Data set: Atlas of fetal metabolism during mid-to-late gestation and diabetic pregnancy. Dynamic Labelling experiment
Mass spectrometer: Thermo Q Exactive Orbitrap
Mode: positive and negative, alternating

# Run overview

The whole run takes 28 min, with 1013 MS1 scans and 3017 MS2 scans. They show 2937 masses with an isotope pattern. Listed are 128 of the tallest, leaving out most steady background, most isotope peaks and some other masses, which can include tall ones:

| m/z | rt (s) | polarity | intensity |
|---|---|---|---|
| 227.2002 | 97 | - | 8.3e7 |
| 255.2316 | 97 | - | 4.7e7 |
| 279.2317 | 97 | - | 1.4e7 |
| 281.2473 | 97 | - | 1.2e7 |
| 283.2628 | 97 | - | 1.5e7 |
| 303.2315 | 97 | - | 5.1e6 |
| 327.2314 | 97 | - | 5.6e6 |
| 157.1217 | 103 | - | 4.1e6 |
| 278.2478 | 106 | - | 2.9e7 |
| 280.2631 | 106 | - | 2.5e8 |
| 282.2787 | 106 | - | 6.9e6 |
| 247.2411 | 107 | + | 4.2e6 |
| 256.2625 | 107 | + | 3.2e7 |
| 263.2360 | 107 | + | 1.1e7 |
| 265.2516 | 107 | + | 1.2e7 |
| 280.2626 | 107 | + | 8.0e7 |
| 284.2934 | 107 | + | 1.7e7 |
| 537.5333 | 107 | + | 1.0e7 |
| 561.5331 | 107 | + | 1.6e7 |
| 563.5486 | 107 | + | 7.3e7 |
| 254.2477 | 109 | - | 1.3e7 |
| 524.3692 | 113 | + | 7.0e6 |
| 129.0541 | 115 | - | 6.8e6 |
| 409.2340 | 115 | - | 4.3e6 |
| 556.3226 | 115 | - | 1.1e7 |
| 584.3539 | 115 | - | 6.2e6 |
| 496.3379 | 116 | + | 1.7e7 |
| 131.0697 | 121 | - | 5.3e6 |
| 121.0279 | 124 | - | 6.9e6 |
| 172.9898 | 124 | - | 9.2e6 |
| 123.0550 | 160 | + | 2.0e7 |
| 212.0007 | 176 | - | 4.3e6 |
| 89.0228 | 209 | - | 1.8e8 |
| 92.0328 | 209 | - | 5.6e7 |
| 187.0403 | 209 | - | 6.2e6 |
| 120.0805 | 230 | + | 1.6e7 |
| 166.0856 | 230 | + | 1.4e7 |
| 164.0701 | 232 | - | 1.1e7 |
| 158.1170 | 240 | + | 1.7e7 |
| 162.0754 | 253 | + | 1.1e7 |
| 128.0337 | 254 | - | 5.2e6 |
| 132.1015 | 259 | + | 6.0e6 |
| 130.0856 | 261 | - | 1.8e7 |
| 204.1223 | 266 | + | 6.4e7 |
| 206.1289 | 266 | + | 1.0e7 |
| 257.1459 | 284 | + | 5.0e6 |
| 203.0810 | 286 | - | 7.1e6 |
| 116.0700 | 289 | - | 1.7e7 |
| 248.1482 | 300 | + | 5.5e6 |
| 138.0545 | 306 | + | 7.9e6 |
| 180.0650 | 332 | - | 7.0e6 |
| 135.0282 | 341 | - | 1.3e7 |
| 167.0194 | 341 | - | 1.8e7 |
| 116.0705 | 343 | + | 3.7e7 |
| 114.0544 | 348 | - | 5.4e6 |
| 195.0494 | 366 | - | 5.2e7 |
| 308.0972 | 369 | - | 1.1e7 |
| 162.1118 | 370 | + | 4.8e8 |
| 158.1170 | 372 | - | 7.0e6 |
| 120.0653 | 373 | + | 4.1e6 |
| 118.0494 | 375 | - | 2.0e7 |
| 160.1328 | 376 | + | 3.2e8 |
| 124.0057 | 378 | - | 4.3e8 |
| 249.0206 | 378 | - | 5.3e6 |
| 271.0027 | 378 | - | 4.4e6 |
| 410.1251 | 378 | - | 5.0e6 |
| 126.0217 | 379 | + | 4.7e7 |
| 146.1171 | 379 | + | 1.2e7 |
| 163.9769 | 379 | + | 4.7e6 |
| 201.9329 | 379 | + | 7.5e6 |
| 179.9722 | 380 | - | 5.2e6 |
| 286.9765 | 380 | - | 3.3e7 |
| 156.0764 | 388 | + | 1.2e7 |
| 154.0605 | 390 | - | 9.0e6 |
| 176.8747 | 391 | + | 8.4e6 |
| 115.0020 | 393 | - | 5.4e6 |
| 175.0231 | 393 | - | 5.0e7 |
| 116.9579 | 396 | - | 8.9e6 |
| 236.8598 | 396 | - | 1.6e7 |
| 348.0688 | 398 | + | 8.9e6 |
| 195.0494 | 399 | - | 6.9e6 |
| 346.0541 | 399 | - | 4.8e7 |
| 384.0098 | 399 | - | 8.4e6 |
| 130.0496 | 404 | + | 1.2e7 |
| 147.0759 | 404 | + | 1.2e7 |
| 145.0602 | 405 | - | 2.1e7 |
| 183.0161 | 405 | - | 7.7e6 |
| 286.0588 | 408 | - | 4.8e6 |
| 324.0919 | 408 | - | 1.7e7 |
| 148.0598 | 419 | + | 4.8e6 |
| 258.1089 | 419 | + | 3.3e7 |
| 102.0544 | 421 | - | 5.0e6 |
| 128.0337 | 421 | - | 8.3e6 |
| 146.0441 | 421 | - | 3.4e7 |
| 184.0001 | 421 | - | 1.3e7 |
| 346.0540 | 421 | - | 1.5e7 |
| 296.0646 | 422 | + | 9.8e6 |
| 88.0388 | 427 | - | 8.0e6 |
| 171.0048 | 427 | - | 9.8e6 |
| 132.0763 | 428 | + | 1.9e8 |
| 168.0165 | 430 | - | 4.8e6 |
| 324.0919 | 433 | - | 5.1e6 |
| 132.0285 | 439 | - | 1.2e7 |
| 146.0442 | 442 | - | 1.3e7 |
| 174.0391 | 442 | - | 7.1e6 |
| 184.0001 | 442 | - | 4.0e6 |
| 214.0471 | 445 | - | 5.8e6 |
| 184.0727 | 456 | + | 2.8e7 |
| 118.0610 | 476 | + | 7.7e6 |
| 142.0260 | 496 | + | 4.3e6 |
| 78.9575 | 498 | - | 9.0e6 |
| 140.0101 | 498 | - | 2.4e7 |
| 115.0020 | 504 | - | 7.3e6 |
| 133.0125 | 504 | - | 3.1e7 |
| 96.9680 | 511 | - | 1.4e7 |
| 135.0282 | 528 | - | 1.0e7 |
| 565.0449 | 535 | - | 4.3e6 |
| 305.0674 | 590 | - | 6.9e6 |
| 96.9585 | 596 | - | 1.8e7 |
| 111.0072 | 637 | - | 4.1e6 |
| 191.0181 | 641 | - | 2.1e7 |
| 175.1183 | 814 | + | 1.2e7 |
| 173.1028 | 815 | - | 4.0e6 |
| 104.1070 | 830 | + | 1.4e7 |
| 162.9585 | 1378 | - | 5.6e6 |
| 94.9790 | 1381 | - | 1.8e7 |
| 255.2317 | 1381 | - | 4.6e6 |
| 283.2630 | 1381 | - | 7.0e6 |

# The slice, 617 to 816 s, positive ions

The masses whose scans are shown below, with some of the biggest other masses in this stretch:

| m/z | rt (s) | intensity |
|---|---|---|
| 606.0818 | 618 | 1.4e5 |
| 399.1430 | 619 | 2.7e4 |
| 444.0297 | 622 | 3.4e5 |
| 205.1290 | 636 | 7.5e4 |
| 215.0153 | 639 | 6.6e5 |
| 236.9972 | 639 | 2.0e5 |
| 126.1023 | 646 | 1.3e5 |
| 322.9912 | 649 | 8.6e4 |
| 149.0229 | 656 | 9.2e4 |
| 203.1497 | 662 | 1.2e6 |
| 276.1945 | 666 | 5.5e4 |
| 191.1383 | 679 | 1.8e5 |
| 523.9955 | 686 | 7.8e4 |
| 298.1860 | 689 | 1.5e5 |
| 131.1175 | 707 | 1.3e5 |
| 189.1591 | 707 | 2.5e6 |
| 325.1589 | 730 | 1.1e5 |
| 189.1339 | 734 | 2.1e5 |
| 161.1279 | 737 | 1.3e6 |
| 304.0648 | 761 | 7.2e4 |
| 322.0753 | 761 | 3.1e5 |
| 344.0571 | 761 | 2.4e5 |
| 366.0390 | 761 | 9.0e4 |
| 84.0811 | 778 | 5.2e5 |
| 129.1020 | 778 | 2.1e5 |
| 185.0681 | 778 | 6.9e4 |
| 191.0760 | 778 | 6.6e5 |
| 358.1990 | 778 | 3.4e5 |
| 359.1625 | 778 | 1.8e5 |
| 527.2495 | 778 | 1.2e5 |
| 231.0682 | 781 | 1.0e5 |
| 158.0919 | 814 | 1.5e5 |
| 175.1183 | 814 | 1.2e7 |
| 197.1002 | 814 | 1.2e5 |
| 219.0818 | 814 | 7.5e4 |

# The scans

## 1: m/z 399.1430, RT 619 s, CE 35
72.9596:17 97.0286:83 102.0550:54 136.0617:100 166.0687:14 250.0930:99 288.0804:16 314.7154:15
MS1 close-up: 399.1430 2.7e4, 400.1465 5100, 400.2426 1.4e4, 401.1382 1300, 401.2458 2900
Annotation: Ion formula C15H23N6O5S+; adduct and structure open.
Assigned peaks:
  m/z 288.0804 C14H14N3O2S+
  m/z 250.0930 C10H12N5O3+
  m/z 166.0687 C9H12NS+
  m/z 136.0617 C5H6N5+
  m/z 102.0550 C4H8NO2+
  m/z 97.0286 C5H5O2+

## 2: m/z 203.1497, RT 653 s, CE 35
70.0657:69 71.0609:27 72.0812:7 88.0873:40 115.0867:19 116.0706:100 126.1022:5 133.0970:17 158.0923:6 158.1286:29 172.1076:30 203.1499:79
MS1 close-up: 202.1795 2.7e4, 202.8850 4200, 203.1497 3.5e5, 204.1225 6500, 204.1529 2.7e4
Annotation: Level 2: Symmetric dimethylarginine | C8H18N4O2 | [M+H]+ | CN=C(NC)NCCCC(N)C(=O)O Could also be N,N-dimethylarginine (CN(C)C(=N)NCCCC(N)C(=O)O). Compound class: Organic acids and derivatives / Carboxylic acids and derivatives.
Assigned peaks:
  m/z 203.1499 C8H19N4O2+ (precursor)
  m/z 172.1076 C7H14N3O2+ (CH5N lost)
  m/z 158.1286 C7H16N3O+ (CH3NO lost)
  m/z 133.0970 C5H13N2O2+ (C3H6N2 lost)
  m/z 126.1022 C6H12N3+ (C2H7NO2 lost)
  m/z 116.0706 C5H10NO2+ (C3H9N3 lost)
  m/z 115.0867 C5H11N2O+ (C3H8N2O lost)
  m/z 88.0873 C3H10N3+
  m/z 72.0812 C4H10N+
  m/z 71.0609 C3H7N2+
  m/z 70.0657 C4H8N+

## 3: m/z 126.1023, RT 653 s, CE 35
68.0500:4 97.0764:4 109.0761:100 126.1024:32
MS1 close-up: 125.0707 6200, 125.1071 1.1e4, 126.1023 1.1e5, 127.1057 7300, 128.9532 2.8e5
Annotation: Ion formula C6H12N3+; adduct and structure open.
Assigned peaks:
  m/z 126.1024 C6H12N3+ (precursor)
  m/z 109.0761 C6H9N2+ (NH3 lost)
  m/z 97.0764 C5H9N2+ (CH3N lost)
  m/z 68.0500 C4H6N+ (C2H6N2 lost)

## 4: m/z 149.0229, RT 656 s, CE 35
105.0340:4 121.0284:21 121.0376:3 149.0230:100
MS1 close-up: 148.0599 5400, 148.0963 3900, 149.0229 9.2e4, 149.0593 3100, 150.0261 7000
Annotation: Ion formula C8H5O3+; adduct and structure open.
Assigned peaks:
  m/z 149.0230 C8H5O3+ (precursor)
  m/z 121.0284 C7H5O2+ (CO lost)
  m/z 105.0340 C7H5O+ (CO2 lost)

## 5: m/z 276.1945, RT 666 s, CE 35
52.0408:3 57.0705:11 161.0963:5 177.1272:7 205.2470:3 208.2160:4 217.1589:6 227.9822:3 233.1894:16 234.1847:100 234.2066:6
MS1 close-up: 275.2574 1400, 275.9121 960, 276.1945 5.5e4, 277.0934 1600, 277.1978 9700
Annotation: Ion formula C17H26NO2+; adduct and structure open.
Assigned peaks:
  m/z 234.1847 C15H24NO+ (C2H2O lost)
  m/z 233.1894 C16H25O+ (HNCO lost)
  m/z 217.1589 C15H21O+ (C2H5NO lost)
  m/z 177.1272 C12H17O+ (C5H9NO lost)
  m/z 161.0963 C11H13O+
  m/z 57.0705 C4H9+
Structure candidates for C17H25NO2 [M+H]+, most likely first:
  CC(C)(C)c1cc(C2CC(=O)N2)cc(C(C)(C)C)c1O (in silico), p=10%
  3-(3,5-ditert-butyl-2-hydroxyphenyl)prop-2-enamide, CC(C)(C)c1cc(C=CC(N)=O)c(O)c(C(C)(C)C)c1, p=3%
  none of these, p=87%

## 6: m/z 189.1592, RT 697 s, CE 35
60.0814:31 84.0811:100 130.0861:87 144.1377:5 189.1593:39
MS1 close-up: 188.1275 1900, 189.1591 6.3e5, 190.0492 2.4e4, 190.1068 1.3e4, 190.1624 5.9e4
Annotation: Ion formula C9H21N2O2+; adduct and structure open. Likely class: Carboxylic acids and derivatives.
Assigned peaks:
  m/z 189.1593 C9H21N2O2+ (precursor)
  m/z 144.1377 C8H18NO+ (CH3NO lost)
  m/z 130.0861 C6H12NO2+ (C3H9N lost)
  m/z 84.0811 C5H10N+
  m/z 60.0814 C3H10N+

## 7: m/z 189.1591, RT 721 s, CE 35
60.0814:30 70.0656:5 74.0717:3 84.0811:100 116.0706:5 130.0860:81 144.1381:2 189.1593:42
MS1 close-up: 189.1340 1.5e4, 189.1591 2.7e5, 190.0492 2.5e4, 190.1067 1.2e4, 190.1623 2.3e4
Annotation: Ion formula C9H21N2O2+; adduct and structure open. Likely class: Carboxylic acids and derivatives.
Assigned peaks:
  m/z 189.1593 C9H21N2O2+ (precursor)
  m/z 130.0860 C6H12NO2+ (C3H9N lost)
  m/z 116.0706 C5H10NO2+ (C4H11N lost)
  m/z 84.0811 C5H10N+
  m/z 70.0656 C4H8N+
  m/z 60.0814 C3H10N+

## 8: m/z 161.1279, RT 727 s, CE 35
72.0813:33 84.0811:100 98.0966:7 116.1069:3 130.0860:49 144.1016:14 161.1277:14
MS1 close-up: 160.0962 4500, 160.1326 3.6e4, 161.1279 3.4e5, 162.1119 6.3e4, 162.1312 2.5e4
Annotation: Neutral formula C7H16N2O2 ([M+H]+); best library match N-Methyllysine, SMILES CNCCCCC(N)C(=O)O.
Assigned peaks:
  m/z 161.1277 C7H17N2O2+ (precursor)
  m/z 144.1016 C7H14NO2+ (NH3 lost)
  m/z 130.0860 C6H12NO2+ (CH5N lost)
  m/z 116.1069 C6H14NO+ (CH3NO lost)
  m/z 98.0966 C6H12N+ (CH5NO2 lost)
  m/z 84.0811 C5H10N+ (C2H7NO2 lost)

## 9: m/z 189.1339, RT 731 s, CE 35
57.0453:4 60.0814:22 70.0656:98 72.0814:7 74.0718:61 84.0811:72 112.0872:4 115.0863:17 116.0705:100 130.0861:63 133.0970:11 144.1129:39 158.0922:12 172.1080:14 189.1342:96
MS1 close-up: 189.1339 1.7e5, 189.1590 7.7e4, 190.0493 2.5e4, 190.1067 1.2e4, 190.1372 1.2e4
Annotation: Level 3: C7H16N4O2 | [M+H]+ | Targinine or isomer | CNC(=N)NCCCC(N)C(=O)O. Class: Carboxylic acids and derivatives.
Assigned peaks:
  m/z 189.1342 C7H17N4O2+ (precursor)
  m/z 172.1080 C7H14N3O2+ (NH3 lost)
  m/z 158.0922 C6H12N3O2+ (CH5N lost)
  m/z 144.1129 C6H14N3O+ (CH3NO lost)
  m/z 133.0970 C5H13N2O2+ (C2H4N2 lost)
  m/z 116.0705 C5H10NO2+ (C2H7N3 lost)
  m/z 115.0863 C5H11N2O+ (C2H6N2O lost)
  m/z 112.0872 C5H10N3+ (C2H7NO2 lost)
  m/z 72.0814 C4H10N+
  m/z 70.0656 C4H8N+
  m/z 57.0453 C2H5N2+

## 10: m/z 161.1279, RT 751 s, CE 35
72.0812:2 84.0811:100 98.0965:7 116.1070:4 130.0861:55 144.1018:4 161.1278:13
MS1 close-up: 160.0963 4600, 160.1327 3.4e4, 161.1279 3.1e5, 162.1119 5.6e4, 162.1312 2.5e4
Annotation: [M+H]+, C7H16N2O2, CNCCCCC(N)C(=O)O, N-Methyllysine [level 2]. Class: Carboxylic acids and derivatives.
Assigned peaks:
  m/z 161.1278 C7H17N2O2+ (precursor)
  m/z 144.1018 C7H14NO2+ (NH3 lost)
  m/z 130.0861 C6H12NO2+ (CH5N lost)
  m/z 116.1070 C6H14NO+ (CH3NO lost)
  m/z 98.0965 C6H12N+ (CH5NO2 lost)
  m/z 84.0811 C5H10N+ (C2H7NO2 lost)

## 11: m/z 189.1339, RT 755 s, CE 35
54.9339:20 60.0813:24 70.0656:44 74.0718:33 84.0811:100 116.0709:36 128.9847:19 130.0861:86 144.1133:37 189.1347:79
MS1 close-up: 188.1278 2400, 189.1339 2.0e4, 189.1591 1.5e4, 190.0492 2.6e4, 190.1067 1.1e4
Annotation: Ion formula C7H17N4O2+; adduct and structure open.
Assigned peaks:
  m/z 189.1347 C7H17N4O2+ (precursor)
  m/z 144.1133 C6H14N3O+ (CH3NO lost)
  m/z 130.0861 C6H12NO2+ (CH5N3 lost)
  m/z 116.0709 C5H10NO2+ (C2H7N3 lost)
  m/z 84.0811 C5H10N+
  m/z 70.0656 C4H8N+
  m/z 60.0813 C3H10N+

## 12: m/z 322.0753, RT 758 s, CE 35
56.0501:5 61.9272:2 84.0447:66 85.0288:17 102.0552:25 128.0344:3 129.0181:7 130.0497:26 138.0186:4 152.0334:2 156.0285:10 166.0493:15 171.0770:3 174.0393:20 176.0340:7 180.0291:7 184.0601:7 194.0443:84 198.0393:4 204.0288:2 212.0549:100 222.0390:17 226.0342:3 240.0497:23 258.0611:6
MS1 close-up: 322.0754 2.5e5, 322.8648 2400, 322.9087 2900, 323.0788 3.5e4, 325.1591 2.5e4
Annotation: Likely formula C11H15NO10 ([M+H]+, ion C11H16NO10+). Likely class: Carboxylic acids and derivatives.
Assigned peaks:
  m/z 258.0611 C10H12NO7+ (CH2O2 + H2O lost)
  m/z 240.0497 C10H10NO6+
  m/z 222.0390 C10H8NO5+
  m/z 212.0549 C9H10NO5+
  m/z 194.0443 C9H8NO4+
  m/z 184.0601 C8H10NO4+
  m/z 180.0291 C8H6NO4+
  m/z 176.0340 C9H6NO3+
  m/z 174.0393 C6H8NO5+
  m/z 166.0493 C8H8NO3+
  m/z 156.0285 C6H6NO4+
  m/z 130.0497 C5H8NO3+
  m/z 129.0181 C5H5O4+
  m/z 102.0552 C4H8NO2+
  m/z 85.0288 C4H5O2+
  m/z 84.0447 C4H6NO+
  m/z 56.0501 C3H6N+

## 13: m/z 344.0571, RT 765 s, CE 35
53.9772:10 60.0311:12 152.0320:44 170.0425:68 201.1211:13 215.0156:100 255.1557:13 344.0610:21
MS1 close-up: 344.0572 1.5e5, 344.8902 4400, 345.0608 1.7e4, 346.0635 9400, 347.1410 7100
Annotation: Comes out with scan 12, and together they fit one molecule, C11H15NO10, as [M+H]+ there and [M+Na]+ here. That would make the ion C11H15NNaO10+.
Assigned peaks:
  m/z 344.0610 C11H15NNaO10+ (precursor)
  m/z 215.0156 C6H8NaO7+
  m/z 170.0425 C5H9NNaO4+
  m/z 152.0320 C5H7NNaO3+
Structure candidates for C11H15NO10 [M+Na]+, most likely first:
  O=C(O)CCC(NC(=O)CC(O)(CC(=O)O)C(=O)O)C(=O)O, p=16%
  O=C(O)CCC(NC(=O)C(O)(CC(=O)O)CC(=O)O)C(=O)O, p=5%
  NC(CCC(=O)OC(CC(=O)O)(CC(=O)O)C(=O)O)C(=O)O, p=5%
  NC(CCC(=O)O)C(=O)OC(CC(=O)O)(CC(=O)O)C(=O)O, p=4%
  none of these, p=70%

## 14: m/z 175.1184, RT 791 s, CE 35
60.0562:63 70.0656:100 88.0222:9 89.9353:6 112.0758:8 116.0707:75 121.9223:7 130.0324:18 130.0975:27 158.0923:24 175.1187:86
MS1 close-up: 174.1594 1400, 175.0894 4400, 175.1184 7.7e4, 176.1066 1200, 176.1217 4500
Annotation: C6H14N4O2, seen as [M+H]+. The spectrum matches Arginine, N=C(N)NCCCC(N)C(=O)O (MSI level 2). Belongs to Organic acids and derivatives > Carboxylic acids and derivatives.
Assigned peaks:
  m/z 175.1187 C6H15N4O2+ (precursor)
  m/z 158.0923 C6H12N3O2+ (NH3 lost)
  m/z 130.0975 C5H12N3O+ (CH3NO lost)
  m/z 116.0707 C5H10NO2+ (*CCCC(N)C(=O)O)
  m/z 70.0656 C4H8N+

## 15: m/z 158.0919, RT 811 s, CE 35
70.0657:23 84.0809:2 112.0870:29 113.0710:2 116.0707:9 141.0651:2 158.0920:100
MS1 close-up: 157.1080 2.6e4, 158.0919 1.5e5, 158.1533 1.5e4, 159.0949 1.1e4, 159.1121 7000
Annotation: This mass peaks at the same time as that of scan 14, and the two masses fit one molecule, C6H14N4O2, as [M+H]+ there and [M+H-NH3]+ here. That would make the ion C6H12N3O2+.
Assigned peaks:
  m/z 158.0920 C6H12N3O2+ (precursor)
  m/z 141.0651 C6H9N2O2+ (NH3 lost)
  m/z 116.0707 C5H10NO2+ (CH2N2 lost)
  m/z 113.0710 C5H9N2O+ (CH3NO lost)
  m/z 112.0870 C5H10N3+ (CH2O2 lost)
  m/z 84.0809 C5H10N+ (CH2N2O2 lost)
  m/z 70.0657 C4H8N+ (C2H4N2O2 lost)

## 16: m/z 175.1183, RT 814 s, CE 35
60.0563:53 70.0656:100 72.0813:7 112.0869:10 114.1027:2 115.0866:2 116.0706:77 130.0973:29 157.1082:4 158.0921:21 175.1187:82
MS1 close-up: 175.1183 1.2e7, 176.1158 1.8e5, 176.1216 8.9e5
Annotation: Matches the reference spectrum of Arginine. Formula C6H14N4O2, ion [M+H]+, structure N=C(N)NCCCC(N)C(=O)O. Belongs to Carboxylic acids and derivatives.
Assigned peaks:
  m/z 175.1187 C6H15N4O2+ (precursor)
  m/z 158.0921 C6H12N3O2+ (NH3 lost)
  m/z 157.1082 C6H13N4O+ (H2O lost)
  m/z 130.0973 C5H12N3O+ (CH3NO lost)
  m/z 116.0706 C5H10NO2+ (*CCCC(N)C(=O)O)
  m/z 115.0866 C5H11N2O+ (CH4N2O lost)
  m/z 114.1027 C5H12N3+ (CH3NO2 lost)
  m/z 112.0869 C5H10N3+ (CH5NO2 lost)
  m/z 72.0813 C4H10N+
  m/z 70.0656 C4H8N+

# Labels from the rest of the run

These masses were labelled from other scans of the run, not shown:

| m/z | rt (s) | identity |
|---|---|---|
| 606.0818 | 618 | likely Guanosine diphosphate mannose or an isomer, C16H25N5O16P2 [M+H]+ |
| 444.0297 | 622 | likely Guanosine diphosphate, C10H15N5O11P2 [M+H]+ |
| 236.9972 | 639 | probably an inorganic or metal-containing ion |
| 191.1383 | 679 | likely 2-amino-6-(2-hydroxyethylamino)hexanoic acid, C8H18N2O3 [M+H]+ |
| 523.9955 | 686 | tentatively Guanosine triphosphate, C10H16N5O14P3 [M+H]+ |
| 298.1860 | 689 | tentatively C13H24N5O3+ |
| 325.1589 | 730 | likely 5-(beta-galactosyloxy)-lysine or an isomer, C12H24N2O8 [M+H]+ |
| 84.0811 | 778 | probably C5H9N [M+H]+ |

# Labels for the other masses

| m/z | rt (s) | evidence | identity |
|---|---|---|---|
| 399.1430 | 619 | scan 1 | C15H23N6O5S+ |
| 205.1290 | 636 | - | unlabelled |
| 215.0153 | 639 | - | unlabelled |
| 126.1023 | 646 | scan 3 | C6H12N3+ |
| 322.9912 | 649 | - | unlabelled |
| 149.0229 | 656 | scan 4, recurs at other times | C8H5O3+ (perhaps background, or a peak's tail) |
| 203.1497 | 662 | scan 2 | putatively Symmetric dimethylarginine or an isomer, C8H18N4O2 [M+H]+ |
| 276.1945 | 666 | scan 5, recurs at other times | C17H26NO2+ (perhaps background, or a peak's tail) |
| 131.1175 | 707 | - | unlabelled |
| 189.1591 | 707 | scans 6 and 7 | C9H21N2O2+ |
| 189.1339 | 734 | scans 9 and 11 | tentatively Targinine or an isomer, C7H16N4O2 [M+H]+ |
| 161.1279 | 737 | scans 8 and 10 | putatively N-Methyllysine, C7H16N2O2 [M+H]+ |
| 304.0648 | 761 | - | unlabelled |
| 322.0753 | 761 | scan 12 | probably C11H15NO10 [M+H]+ |
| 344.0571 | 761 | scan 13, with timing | probably [M+Na]+ of the molecule that gives 322.0753 (C11H15NO10) |
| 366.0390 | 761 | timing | probably [M+2Na-H]+ of the molecule that gives 322.0753 (C11H15NO10) |
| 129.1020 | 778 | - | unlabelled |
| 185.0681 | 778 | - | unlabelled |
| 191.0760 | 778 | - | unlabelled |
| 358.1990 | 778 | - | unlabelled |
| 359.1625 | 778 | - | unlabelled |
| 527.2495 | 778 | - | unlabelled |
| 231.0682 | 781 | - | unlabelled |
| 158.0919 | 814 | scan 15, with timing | probably [M+H-NH3]+ of the molecule that gives 175.1183 (putatively Arginine) |
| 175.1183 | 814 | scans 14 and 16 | putatively Arginine, C6H14N4O2 [M+H]+ |
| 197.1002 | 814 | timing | probably [M+Na]+ of the molecule that gives 175.1183 (putatively Arginine) |
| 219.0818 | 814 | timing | probably [M+2Na-H]+ of the molecule that gives 175.1183 (putatively Arginine) |

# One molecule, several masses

- At 761 s, 3 masses probably come from one molecule, C11H15NO10: 322.0753 [M+H]+, 344.0571 [M+Na]+ and 366.0390 [M+2Na-H]+.
- At 814 s, 4 masses probably come from one molecule, putatively Arginine (C6H14N4O2): 175.1183 [M+H]+, 197.1002 [M+Na]+, 219.0818 [M+2Na-H]+ and 158.0919 [M+H-NH3]+.